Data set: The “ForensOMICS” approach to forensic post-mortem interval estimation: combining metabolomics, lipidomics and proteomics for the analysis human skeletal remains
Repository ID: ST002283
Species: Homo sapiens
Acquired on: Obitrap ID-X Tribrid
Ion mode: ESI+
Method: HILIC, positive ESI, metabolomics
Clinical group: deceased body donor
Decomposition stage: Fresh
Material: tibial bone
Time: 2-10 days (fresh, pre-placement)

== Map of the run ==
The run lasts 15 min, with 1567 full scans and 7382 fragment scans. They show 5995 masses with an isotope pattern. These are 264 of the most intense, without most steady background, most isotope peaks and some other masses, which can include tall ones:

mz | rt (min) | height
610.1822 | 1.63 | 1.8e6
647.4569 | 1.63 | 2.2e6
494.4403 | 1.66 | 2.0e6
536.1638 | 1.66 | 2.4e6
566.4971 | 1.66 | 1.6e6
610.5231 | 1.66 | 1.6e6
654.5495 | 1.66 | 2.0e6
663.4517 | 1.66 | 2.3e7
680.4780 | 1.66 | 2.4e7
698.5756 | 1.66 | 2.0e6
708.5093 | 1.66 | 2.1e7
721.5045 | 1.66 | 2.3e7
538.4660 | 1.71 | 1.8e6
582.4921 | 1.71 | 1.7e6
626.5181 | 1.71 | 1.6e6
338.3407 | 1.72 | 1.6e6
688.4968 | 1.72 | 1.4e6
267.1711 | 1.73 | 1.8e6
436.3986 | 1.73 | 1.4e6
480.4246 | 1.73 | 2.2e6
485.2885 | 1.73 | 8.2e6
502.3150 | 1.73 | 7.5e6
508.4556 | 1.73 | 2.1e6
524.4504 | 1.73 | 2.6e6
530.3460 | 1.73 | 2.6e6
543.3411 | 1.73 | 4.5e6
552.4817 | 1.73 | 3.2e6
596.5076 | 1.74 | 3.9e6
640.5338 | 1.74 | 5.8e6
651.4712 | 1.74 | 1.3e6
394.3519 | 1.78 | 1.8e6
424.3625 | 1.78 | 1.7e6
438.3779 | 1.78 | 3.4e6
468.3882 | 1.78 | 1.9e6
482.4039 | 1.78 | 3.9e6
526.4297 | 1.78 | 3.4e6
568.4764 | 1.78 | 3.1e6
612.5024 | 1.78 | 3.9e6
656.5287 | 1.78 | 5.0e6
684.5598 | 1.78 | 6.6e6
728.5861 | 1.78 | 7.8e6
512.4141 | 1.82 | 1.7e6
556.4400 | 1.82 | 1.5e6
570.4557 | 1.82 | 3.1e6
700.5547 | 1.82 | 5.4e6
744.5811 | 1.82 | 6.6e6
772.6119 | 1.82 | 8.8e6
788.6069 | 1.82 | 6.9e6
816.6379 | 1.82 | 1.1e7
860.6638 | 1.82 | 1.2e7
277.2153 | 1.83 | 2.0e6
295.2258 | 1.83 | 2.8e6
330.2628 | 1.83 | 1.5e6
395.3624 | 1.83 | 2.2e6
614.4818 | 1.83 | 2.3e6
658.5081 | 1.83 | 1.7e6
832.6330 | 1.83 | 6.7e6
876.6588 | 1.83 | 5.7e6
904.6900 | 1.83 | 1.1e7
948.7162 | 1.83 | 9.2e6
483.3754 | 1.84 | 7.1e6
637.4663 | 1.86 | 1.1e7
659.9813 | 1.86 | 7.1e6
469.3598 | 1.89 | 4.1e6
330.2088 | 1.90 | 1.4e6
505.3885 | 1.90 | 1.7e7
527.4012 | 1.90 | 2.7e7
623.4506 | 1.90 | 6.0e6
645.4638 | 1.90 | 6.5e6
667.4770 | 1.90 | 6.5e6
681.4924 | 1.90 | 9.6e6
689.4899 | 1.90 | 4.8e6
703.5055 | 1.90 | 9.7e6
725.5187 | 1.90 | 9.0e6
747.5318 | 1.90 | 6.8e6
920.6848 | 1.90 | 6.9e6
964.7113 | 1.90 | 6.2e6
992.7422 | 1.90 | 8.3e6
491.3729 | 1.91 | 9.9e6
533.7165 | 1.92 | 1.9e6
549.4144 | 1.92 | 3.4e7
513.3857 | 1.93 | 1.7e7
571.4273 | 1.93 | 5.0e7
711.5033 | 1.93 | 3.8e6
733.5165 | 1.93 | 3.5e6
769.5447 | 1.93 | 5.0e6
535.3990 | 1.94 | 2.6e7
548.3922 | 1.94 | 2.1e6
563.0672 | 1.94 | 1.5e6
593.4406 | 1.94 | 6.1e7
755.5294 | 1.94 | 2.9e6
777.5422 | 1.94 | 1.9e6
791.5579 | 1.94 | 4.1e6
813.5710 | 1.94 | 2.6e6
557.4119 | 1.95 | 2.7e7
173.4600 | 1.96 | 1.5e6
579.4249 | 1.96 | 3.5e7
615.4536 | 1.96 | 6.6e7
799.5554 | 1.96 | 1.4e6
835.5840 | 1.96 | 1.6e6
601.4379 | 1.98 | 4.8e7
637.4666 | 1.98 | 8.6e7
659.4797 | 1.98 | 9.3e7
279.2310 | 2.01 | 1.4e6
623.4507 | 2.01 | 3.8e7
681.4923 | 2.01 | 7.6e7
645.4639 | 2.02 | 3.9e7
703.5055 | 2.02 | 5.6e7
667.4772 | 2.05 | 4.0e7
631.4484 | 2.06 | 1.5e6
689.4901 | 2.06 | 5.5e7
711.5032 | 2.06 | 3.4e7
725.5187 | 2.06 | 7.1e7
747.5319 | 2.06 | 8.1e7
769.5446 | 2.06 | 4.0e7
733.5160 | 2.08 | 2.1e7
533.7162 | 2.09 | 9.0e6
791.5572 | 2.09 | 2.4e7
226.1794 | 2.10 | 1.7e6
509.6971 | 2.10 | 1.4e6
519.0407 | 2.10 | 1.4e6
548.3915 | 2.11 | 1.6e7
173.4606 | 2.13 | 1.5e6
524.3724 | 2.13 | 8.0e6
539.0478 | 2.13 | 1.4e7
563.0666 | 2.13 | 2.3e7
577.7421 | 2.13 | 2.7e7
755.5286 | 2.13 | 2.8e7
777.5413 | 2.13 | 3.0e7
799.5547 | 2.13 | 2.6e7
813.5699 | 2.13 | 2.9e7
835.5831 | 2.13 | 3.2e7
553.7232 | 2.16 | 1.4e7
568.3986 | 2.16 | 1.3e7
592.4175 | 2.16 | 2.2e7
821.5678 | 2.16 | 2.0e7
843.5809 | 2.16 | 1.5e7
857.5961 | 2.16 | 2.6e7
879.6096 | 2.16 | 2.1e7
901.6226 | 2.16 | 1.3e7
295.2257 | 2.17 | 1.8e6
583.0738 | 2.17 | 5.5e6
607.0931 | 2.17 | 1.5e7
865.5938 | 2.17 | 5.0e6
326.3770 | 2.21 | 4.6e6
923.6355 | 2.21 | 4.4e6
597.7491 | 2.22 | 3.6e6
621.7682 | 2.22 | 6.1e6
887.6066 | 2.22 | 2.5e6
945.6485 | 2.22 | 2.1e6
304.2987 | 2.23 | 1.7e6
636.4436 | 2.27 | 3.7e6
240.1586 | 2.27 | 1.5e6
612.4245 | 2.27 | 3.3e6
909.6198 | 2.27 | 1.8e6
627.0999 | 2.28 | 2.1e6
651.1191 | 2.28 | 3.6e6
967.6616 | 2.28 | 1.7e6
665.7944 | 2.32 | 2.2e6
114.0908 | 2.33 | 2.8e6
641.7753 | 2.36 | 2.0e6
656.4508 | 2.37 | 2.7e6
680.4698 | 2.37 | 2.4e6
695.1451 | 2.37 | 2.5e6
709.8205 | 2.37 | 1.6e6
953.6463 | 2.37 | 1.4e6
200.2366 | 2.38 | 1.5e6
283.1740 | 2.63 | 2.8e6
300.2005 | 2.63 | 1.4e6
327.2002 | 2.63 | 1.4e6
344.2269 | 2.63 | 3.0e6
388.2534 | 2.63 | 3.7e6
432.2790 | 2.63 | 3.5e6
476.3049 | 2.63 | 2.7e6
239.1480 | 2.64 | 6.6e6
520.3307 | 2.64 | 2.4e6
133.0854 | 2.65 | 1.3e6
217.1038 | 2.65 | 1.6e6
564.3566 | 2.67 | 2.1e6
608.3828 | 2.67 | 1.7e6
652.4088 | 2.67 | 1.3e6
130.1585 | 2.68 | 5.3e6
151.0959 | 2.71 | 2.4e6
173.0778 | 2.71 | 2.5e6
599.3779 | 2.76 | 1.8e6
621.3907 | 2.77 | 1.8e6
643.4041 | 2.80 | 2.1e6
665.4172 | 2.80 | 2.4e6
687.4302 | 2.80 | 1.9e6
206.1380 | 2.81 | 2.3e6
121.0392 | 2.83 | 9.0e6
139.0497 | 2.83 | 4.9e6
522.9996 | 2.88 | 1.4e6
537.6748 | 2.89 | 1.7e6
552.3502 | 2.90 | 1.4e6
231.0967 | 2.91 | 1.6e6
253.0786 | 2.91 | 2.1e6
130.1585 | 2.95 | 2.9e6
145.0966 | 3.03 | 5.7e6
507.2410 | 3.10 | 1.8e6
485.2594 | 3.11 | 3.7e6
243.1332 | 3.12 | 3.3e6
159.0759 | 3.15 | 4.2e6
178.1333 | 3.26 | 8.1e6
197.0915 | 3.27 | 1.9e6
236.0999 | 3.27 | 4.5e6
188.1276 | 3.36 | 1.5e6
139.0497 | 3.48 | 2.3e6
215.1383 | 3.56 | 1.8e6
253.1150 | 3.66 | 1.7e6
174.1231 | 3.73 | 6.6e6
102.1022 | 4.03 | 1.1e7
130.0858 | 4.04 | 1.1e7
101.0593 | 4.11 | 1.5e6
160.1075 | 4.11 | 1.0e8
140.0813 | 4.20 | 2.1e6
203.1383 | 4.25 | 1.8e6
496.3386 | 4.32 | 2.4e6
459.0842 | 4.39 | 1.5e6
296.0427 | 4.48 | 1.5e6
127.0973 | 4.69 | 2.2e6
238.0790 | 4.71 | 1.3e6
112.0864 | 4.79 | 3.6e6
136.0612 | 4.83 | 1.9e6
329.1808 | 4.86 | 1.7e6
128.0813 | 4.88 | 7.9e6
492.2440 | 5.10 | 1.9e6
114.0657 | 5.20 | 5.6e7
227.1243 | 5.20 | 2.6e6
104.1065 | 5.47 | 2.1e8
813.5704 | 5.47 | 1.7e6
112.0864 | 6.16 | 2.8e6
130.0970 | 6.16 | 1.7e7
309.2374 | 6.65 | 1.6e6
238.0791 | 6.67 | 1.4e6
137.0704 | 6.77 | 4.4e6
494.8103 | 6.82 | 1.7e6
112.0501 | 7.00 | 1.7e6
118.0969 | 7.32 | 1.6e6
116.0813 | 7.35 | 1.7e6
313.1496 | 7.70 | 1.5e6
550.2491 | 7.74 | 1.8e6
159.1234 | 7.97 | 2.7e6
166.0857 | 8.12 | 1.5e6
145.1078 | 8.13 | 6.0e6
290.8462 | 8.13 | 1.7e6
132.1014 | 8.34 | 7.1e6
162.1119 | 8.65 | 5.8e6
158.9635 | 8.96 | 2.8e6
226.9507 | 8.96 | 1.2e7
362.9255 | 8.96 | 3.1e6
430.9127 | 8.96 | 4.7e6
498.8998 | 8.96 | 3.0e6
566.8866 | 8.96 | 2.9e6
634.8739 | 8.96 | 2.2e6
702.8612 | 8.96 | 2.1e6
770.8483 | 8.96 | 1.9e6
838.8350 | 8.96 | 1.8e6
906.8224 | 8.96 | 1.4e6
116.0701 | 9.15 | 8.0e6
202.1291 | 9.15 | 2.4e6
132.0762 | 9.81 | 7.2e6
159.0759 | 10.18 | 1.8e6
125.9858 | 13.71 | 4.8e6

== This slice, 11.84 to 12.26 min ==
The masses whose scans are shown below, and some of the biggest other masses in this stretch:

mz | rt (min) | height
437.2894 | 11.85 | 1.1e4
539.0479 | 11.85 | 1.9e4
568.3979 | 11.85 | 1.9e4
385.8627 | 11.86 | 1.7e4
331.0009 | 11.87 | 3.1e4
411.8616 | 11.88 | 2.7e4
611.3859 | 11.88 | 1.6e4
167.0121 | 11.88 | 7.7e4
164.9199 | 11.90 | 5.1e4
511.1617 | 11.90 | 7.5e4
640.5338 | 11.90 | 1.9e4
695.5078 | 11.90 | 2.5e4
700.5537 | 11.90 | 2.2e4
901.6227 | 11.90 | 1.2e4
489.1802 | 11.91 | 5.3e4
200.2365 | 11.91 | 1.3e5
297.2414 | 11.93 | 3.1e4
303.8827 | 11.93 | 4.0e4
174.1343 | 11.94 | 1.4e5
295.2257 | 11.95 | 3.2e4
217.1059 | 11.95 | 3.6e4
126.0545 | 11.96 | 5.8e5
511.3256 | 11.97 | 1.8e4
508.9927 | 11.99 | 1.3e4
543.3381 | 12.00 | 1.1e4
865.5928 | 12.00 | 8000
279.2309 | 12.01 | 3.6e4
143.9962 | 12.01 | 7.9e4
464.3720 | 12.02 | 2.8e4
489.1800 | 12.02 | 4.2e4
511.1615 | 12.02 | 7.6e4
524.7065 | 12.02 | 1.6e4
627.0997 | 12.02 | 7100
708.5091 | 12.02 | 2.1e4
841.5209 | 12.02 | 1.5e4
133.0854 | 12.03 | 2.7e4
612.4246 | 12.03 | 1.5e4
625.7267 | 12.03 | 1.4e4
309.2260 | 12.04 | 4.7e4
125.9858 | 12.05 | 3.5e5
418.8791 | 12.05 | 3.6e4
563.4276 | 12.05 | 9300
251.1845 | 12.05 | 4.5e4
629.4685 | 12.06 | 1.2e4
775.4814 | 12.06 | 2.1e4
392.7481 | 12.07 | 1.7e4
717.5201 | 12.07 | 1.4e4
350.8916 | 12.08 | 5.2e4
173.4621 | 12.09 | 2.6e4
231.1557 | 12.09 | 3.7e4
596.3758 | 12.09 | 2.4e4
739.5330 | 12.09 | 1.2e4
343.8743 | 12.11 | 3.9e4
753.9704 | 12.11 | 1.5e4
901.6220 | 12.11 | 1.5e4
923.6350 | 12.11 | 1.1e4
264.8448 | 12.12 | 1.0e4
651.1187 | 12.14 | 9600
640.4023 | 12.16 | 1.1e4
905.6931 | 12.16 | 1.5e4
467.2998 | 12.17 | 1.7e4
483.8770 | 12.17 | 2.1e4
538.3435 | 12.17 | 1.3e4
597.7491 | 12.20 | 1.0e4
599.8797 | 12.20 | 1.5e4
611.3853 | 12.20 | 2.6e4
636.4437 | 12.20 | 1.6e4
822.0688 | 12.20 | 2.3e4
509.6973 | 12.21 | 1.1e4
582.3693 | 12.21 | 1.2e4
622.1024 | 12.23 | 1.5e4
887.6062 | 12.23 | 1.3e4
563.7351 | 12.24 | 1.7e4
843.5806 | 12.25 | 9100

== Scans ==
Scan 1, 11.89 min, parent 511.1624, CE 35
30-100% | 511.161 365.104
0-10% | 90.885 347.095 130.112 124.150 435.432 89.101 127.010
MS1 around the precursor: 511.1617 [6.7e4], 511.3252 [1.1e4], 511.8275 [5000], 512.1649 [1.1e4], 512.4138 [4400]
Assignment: Ion formula C18H32NaO15+; adduct and structure open. Class: Organooxygen compounds. A better scan would help confirm this.
Peak formulas, by exact mass:
511.161 = precursor
365.104 = C12H22NaO11+ (loss of C6H10O4)
Chance of each structure for C18H32O15 [M+Na]+:
CC1OC(OC2C(CO)OC(OCC3OC(O)C(O)C(O)C3O)C(O)C2O)C(O)C(O)C1O, p=0.07
beta-Fucp-(1->4)-[beta-Glcp-(1->3)]-Galp, CC1OC(OC2C(CO)OC(O)C(O)C2OC2OC(CO)C(O)C(O)C2O)C(O)C(O)C1O, p=0.03
Glycan 3-Fucosyllactose, CC1OC(OC2C(O)C(O)OC(CO)C2OC2OC(CO)C(O)C(O)C2O)C(O)C(O)C1O, p=0.03
CC1OC(OC2C(O)C(CO)OC(O)C2OC2OC(CO)C(O)C(O)C2O)C(O)C(O)C1O, p=0.03
alpha-Fucp-(1->3)-Galp-(1->6)-Galp, CC1OC(OC2C(O)C(CO)OC(OCC3OC(O)C(O)C(O)C3O)C2O)C(O)C(O)C1O, p=0.03
none of these, p=0.81

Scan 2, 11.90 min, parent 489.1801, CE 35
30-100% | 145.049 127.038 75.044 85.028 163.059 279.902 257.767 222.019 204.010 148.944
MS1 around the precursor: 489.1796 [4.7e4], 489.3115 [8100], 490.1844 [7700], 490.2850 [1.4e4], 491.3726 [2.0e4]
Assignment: Tentative composition C18H33O15+.
Peak formulas, by exact mass:
163.059 = C6H11O5+
145.049 = C6H9O4+
127.038 = C6H7O3+
85.028 = C4H5O2+
75.044 = C3H7O2+

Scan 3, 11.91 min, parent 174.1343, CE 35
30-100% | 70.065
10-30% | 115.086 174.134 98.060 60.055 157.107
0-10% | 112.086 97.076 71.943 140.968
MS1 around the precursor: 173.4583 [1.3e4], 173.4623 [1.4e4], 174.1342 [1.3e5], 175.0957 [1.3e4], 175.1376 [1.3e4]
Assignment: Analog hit: Arginine | N=C(N)NCCCC(N)C(=O)O | [M+H]+ | delta -0.9840 | +HN -O. Likely C6H15N5O, observed as [M+H]+. The link is tentative.
Peak formulas, by exact mass:
174.134 = precursor
157.107 = C6H13N4O+ (loss of NH3)
115.086 = C5H11N2O+ (loss of CH5N3)
112.086 = C5H10N3+ (loss of CH6N2O)
97.076 = C5H9N2+ (loss of CH7N3O)
70.065 = C4H8N+ (loss of C2H8N4O)

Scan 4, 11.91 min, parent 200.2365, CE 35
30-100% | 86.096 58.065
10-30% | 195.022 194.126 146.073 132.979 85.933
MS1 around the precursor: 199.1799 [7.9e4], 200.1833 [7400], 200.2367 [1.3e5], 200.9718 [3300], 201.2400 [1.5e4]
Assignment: Ion formula C13H30N+; adduct and structure open. Class: Organonitrogen compounds.
Peak formulas, by exact mass:
86.096 = C5H12N+ (loss of C8H18)
58.065 = C3H8N+ (loss of C10H22)

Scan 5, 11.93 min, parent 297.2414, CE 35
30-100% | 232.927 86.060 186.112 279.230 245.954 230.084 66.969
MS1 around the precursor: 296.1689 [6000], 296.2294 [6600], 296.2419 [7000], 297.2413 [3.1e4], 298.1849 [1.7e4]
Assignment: Tentative composition C18H33O3+. Much of the strong signal is not assigned to this ion.

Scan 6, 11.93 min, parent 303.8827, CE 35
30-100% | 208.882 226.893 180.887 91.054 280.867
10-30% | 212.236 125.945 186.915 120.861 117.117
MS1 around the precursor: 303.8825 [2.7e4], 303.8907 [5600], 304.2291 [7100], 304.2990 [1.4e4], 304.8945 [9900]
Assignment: Likely inorganic or metal-containing ion. The spectrum may be mixed.

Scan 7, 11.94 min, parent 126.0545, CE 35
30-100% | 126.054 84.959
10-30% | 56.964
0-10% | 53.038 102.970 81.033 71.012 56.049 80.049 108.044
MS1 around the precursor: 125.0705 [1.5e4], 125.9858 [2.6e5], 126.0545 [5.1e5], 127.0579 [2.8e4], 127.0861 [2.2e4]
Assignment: Ion C6H8NO2+, likely [M+H]+ of C6H7NO2; structure open.

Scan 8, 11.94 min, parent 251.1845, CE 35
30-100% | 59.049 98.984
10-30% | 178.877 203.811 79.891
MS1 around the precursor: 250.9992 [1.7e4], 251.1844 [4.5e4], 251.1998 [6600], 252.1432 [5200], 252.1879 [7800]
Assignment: Tentative composition C12H27O5+. A better scan would help confirm this. Much of the strong signal is not assigned to this ion.

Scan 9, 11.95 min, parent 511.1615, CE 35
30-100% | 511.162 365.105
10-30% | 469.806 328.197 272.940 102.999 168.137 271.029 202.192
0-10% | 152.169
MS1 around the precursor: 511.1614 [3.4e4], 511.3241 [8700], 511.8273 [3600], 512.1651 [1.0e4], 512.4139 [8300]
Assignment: Tentative composition C18H32NaO15+. Class: Organooxygen compounds.
Peak formulas, by exact mass:
511.162 = precursor
365.105 = C14H21O11+
271.029 = C7H11O11+

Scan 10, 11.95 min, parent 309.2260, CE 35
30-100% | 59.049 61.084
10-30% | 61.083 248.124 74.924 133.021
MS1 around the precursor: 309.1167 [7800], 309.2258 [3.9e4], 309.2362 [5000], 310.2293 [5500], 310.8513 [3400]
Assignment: [M+H]+ of C15H32O6; best candidate, uncertain: PPG (5), CC(O)COC(C)COC(C)COC(C)COC(C)CO. Much of the strong signal is not assigned to this ion.

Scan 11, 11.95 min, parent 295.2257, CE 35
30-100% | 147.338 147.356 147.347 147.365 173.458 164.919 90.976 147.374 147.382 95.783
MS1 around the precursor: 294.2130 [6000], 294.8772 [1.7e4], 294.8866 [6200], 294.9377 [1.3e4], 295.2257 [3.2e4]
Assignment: Ion formula C18H31O3+; adduct and structure open. A better scan would help confirm this. Much of the strong signal is not assigned to this ion. The spectrum may be mixed.

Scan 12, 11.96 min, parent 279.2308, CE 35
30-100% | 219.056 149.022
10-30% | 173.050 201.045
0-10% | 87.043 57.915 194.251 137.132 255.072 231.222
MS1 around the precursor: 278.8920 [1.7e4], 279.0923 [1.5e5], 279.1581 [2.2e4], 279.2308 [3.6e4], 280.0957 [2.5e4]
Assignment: Ion formula C18H31O2+; adduct and structure open. A better scan would help confirm this. The spectrum may be mixed.

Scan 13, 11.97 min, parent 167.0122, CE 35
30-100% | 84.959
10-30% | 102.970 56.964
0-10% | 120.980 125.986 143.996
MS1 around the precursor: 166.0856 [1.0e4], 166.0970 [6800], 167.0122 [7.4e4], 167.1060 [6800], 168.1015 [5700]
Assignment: Likely inorganic or metal-containing ion.

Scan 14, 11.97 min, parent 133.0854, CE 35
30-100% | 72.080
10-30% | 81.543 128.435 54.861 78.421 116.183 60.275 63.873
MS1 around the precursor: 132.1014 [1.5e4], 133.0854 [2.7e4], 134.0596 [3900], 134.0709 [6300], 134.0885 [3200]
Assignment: Ion formula C6H13O3+; adduct and structure open. A better scan would help confirm this. Much of the strong signal is not assigned to this ion.

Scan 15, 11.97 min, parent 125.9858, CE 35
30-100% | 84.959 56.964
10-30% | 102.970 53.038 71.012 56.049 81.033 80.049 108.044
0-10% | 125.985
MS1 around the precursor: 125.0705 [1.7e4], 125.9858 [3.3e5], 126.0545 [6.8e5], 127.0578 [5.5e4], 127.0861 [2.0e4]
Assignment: Reads as calcium adduct ion (CaC3H4NO2+). The spectrum may be mixed.

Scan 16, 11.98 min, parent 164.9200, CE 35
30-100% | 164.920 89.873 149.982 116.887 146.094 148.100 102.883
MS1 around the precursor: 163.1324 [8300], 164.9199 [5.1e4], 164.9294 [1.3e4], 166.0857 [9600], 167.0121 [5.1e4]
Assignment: Likely inorganic or metal-containing ion.

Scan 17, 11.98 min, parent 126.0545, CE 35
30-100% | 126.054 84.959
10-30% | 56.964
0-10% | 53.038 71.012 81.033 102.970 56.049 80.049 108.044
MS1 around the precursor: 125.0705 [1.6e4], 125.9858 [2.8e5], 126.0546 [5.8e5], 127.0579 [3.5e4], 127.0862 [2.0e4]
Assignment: Ion C6H8NO2+, likely [M+H]+ of C6H7NO2; structure open.

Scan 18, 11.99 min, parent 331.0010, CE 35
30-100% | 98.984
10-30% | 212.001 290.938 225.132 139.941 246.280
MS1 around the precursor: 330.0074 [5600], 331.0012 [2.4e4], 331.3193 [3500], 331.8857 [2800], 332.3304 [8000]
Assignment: Likely inorganic or metal-containing ion.

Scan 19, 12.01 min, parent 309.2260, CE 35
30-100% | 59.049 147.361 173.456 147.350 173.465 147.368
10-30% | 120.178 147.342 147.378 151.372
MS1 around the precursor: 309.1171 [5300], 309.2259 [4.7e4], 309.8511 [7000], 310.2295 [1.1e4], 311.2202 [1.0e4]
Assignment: Tentative composition C15H33O6+. A better scan would help confirm this. Much of the strong signal is not assigned to this ion.

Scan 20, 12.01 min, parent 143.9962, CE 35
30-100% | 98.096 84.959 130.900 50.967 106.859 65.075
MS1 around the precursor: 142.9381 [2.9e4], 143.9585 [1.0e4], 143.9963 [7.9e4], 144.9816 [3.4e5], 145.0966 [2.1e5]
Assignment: Likely inorganic or metal-containing ion.

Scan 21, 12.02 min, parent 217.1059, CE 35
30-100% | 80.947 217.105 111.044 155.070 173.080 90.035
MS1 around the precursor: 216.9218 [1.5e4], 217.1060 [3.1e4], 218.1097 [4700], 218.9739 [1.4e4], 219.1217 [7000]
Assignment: Tentative composition C9H14N4NaO+.

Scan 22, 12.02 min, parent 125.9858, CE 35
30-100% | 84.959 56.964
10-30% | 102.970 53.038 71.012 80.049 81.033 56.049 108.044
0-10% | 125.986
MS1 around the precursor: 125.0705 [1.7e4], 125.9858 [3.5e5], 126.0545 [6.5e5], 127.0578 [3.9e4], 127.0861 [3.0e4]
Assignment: Reads as calcium adduct ion (CaC3H4NO2+). The spectrum may be mixed.

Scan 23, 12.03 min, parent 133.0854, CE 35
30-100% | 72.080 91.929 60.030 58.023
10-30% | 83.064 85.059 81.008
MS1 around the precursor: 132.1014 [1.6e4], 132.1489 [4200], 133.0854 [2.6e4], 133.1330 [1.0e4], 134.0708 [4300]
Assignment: Ion C6H13O3+, likely [M+H]+ of C6H12O3; structure open. Much of the strong signal is not assigned to this ion.

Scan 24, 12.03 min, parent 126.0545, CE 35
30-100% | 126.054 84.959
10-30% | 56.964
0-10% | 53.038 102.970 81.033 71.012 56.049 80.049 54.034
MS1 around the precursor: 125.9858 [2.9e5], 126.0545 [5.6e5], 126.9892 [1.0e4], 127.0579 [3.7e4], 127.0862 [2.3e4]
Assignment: Ion C6H8NO2+, likely [M+H]+ of C6H7NO2; structure open.

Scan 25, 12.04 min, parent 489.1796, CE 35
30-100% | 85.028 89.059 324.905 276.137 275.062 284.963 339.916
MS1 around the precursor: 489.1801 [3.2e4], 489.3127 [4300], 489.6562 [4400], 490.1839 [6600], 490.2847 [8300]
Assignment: Tentative composition C18H33O15+.

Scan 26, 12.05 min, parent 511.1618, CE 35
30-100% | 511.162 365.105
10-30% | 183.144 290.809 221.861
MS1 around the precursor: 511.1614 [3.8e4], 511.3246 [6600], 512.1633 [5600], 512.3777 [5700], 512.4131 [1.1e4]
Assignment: Ion formula C18H32NaO15+; adduct and structure open. Class: Organooxygen compounds.
Peak formulas, by exact mass:
511.162 = precursor
365.105 = C14H21O11+
Chance of each structure for C18H32O15 [M+Na]+:
CC1OC(OC2C(CO)OC(OCC3OC(O)C(O)C(O)C3O)C(O)C2O)C(O)C(O)C1O, p=0.08
beta-Fucp-(1->4)-[beta-Glcp-(1->3)]-Galp, CC1OC(OC2C(CO)OC(O)C(O)C2OC2OC(CO)C(O)C(O)C2O)C(O)C(O)C1O, p=0.04
Glycan 3-Fucosyllactose, CC1OC(OC2C(O)C(O)OC(CO)C2OC2OC(CO)C(O)C(O)C2O)C(O)C(O)C1O, p=0.04
CC1OC(OC2C(O)C(CO)OC(O)C2OC2OC(CO)C(O)C(O)C2O)C(O)C(O)C1O, p=0.04
alpha-Fucp-(1->3)-Galp-(1->6)-Galp, CC1OC(OC2C(O)C(CO)OC(OCC3OC(O)C(O)C(O)C3O)C2O)C(O)C(O)C1O, p=0.03
none of these, p=0.77

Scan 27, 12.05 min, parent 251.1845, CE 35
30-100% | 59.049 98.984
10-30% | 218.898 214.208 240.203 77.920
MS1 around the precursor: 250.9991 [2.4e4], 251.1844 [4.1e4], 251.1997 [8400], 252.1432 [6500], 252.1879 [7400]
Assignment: Ion formula C12H27O5+; adduct and structure open. A better scan would help confirm this. Much of the strong signal is not assigned to this ion.

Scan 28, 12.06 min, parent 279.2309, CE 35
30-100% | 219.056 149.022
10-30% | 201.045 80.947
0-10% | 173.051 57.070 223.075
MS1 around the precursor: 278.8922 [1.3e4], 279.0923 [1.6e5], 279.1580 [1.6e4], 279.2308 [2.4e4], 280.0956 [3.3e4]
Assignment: Tentative composition C18H31O2+. This ion alone may not settle the call. The spectrum may be mixed.

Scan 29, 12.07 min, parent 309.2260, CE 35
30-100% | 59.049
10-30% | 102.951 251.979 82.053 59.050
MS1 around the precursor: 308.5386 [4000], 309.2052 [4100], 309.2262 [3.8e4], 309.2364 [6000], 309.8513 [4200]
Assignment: [M+H]+ of C15H32O6; best candidate, uncertain: PPG (5), CC(O)COC(C)COC(C)COC(C)COC(C)CO.
Peak formulas, by exact mass:
59.049 = C3H7O+
Chance of each structure for C15H32O6 [M+H]+:
PPG (5), CC(O)COC(C)COC(C)COC(C)COC(C)CO, p=0.51
none of these, p=0.49

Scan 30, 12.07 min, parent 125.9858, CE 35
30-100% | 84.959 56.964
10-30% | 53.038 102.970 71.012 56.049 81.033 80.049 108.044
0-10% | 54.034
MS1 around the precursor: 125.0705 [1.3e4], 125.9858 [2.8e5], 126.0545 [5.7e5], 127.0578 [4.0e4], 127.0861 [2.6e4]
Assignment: Reads as calcium adduct ion (CaC3H4NO2+). The spectrum may be mixed.

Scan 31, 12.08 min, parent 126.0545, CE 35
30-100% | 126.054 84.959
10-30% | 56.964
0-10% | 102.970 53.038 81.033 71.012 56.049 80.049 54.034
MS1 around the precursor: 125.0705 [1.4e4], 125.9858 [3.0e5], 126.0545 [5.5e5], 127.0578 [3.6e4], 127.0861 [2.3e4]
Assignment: Ion C6H8NO2+, likely [M+H]+ of C6H7NO2; structure open.

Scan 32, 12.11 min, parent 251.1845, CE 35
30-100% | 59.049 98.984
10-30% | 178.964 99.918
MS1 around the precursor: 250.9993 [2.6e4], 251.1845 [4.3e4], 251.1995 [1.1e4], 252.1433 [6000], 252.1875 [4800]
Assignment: Tentative composition C12H27O5+.
Peak formulas, by exact mass:
59.049 = C3H7O+ (loss of C9H20O4)
Chance of each structure for C12H26O5 [M+H]+:
Tetrapropylene glycol, CC(O)COC(C)COC(C)COC(C)CO, p=0.40
none of these, p=0.60

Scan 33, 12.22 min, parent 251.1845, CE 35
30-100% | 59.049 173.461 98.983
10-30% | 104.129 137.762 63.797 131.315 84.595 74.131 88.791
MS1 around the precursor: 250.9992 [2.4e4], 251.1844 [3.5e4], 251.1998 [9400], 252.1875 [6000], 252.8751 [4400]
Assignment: Tentative composition C12H27O5+. Much of the strong signal is not assigned to this ion.

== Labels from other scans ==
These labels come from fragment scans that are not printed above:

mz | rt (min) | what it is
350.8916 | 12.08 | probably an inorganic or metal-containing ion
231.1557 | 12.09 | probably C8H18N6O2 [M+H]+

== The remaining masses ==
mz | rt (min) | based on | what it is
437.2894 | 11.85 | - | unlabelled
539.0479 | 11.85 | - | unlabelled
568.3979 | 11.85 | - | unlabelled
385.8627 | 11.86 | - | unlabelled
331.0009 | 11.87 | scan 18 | probably an inorganic or metal-containing ion
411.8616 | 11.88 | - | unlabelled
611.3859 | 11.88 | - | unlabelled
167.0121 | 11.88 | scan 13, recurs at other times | probably an inorganic or metal-containing ion (perhaps background, or a peak's tail)
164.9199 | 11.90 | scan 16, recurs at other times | probably an inorganic or metal-containing ion (perhaps background, or a peak's tail)
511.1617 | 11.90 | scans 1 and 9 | probably C18H32NaO15+
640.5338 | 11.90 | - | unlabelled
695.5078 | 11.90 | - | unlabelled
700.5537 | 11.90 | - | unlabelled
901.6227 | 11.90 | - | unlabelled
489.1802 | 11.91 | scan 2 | tentatively C18H33O15+
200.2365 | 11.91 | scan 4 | C13H30N+
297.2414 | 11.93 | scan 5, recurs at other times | tentatively C18H33O3+ (the spectrum may be mixed) (perhaps background, or a peak's tail)
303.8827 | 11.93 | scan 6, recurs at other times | probably an inorganic or metal-containing ion (perhaps background, or a peak's tail)
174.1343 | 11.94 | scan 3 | probably C6H15N5O [M+H]+
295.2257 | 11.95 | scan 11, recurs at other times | probably C18H31O3+ (the spectrum may be mixed) (perhaps background, or a peak's tail)
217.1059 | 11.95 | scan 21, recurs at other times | tentatively C9H14N4NaO+ (perhaps background, or a peak's tail)
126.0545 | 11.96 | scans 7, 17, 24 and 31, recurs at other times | probably C6H7NO2 [M+H]+ (perhaps background, or a peak's tail)
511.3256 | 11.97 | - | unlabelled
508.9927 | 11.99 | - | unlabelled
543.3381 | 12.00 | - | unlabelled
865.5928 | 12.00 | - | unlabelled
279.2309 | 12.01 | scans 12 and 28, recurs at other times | probably C18H31O2+ (the spectrum may be mixed) (perhaps background, or a peak's tail)
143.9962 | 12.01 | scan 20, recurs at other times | probably an inorganic or metal-containing ion (perhaps background, or a peak's tail)
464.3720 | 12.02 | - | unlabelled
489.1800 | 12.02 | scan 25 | tentatively C18H33O15+
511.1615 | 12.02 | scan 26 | C18H32NaO15+
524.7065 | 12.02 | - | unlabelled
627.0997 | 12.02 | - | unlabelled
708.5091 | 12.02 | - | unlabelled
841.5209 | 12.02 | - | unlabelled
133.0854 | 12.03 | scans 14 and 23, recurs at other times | probably C6H12O3 [M+H]+ (the spectrum may be mixed) (perhaps background, or a peak's tail)
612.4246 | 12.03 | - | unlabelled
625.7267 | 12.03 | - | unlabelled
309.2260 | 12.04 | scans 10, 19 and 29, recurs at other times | tentatively PPG (5), C15H32O6 [M+H]+ (the spectrum may be mixed), usually a lab contaminant (perhaps background, or a peak's tail)
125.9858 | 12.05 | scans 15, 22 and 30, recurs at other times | probably a calcium adduct ion (perhaps background, or a peak's tail)
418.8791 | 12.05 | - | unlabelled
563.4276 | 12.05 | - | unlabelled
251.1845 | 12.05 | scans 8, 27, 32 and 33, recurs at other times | tentatively C12H27O5+ (the spectrum may be mixed) (perhaps background, or a peak's tail)
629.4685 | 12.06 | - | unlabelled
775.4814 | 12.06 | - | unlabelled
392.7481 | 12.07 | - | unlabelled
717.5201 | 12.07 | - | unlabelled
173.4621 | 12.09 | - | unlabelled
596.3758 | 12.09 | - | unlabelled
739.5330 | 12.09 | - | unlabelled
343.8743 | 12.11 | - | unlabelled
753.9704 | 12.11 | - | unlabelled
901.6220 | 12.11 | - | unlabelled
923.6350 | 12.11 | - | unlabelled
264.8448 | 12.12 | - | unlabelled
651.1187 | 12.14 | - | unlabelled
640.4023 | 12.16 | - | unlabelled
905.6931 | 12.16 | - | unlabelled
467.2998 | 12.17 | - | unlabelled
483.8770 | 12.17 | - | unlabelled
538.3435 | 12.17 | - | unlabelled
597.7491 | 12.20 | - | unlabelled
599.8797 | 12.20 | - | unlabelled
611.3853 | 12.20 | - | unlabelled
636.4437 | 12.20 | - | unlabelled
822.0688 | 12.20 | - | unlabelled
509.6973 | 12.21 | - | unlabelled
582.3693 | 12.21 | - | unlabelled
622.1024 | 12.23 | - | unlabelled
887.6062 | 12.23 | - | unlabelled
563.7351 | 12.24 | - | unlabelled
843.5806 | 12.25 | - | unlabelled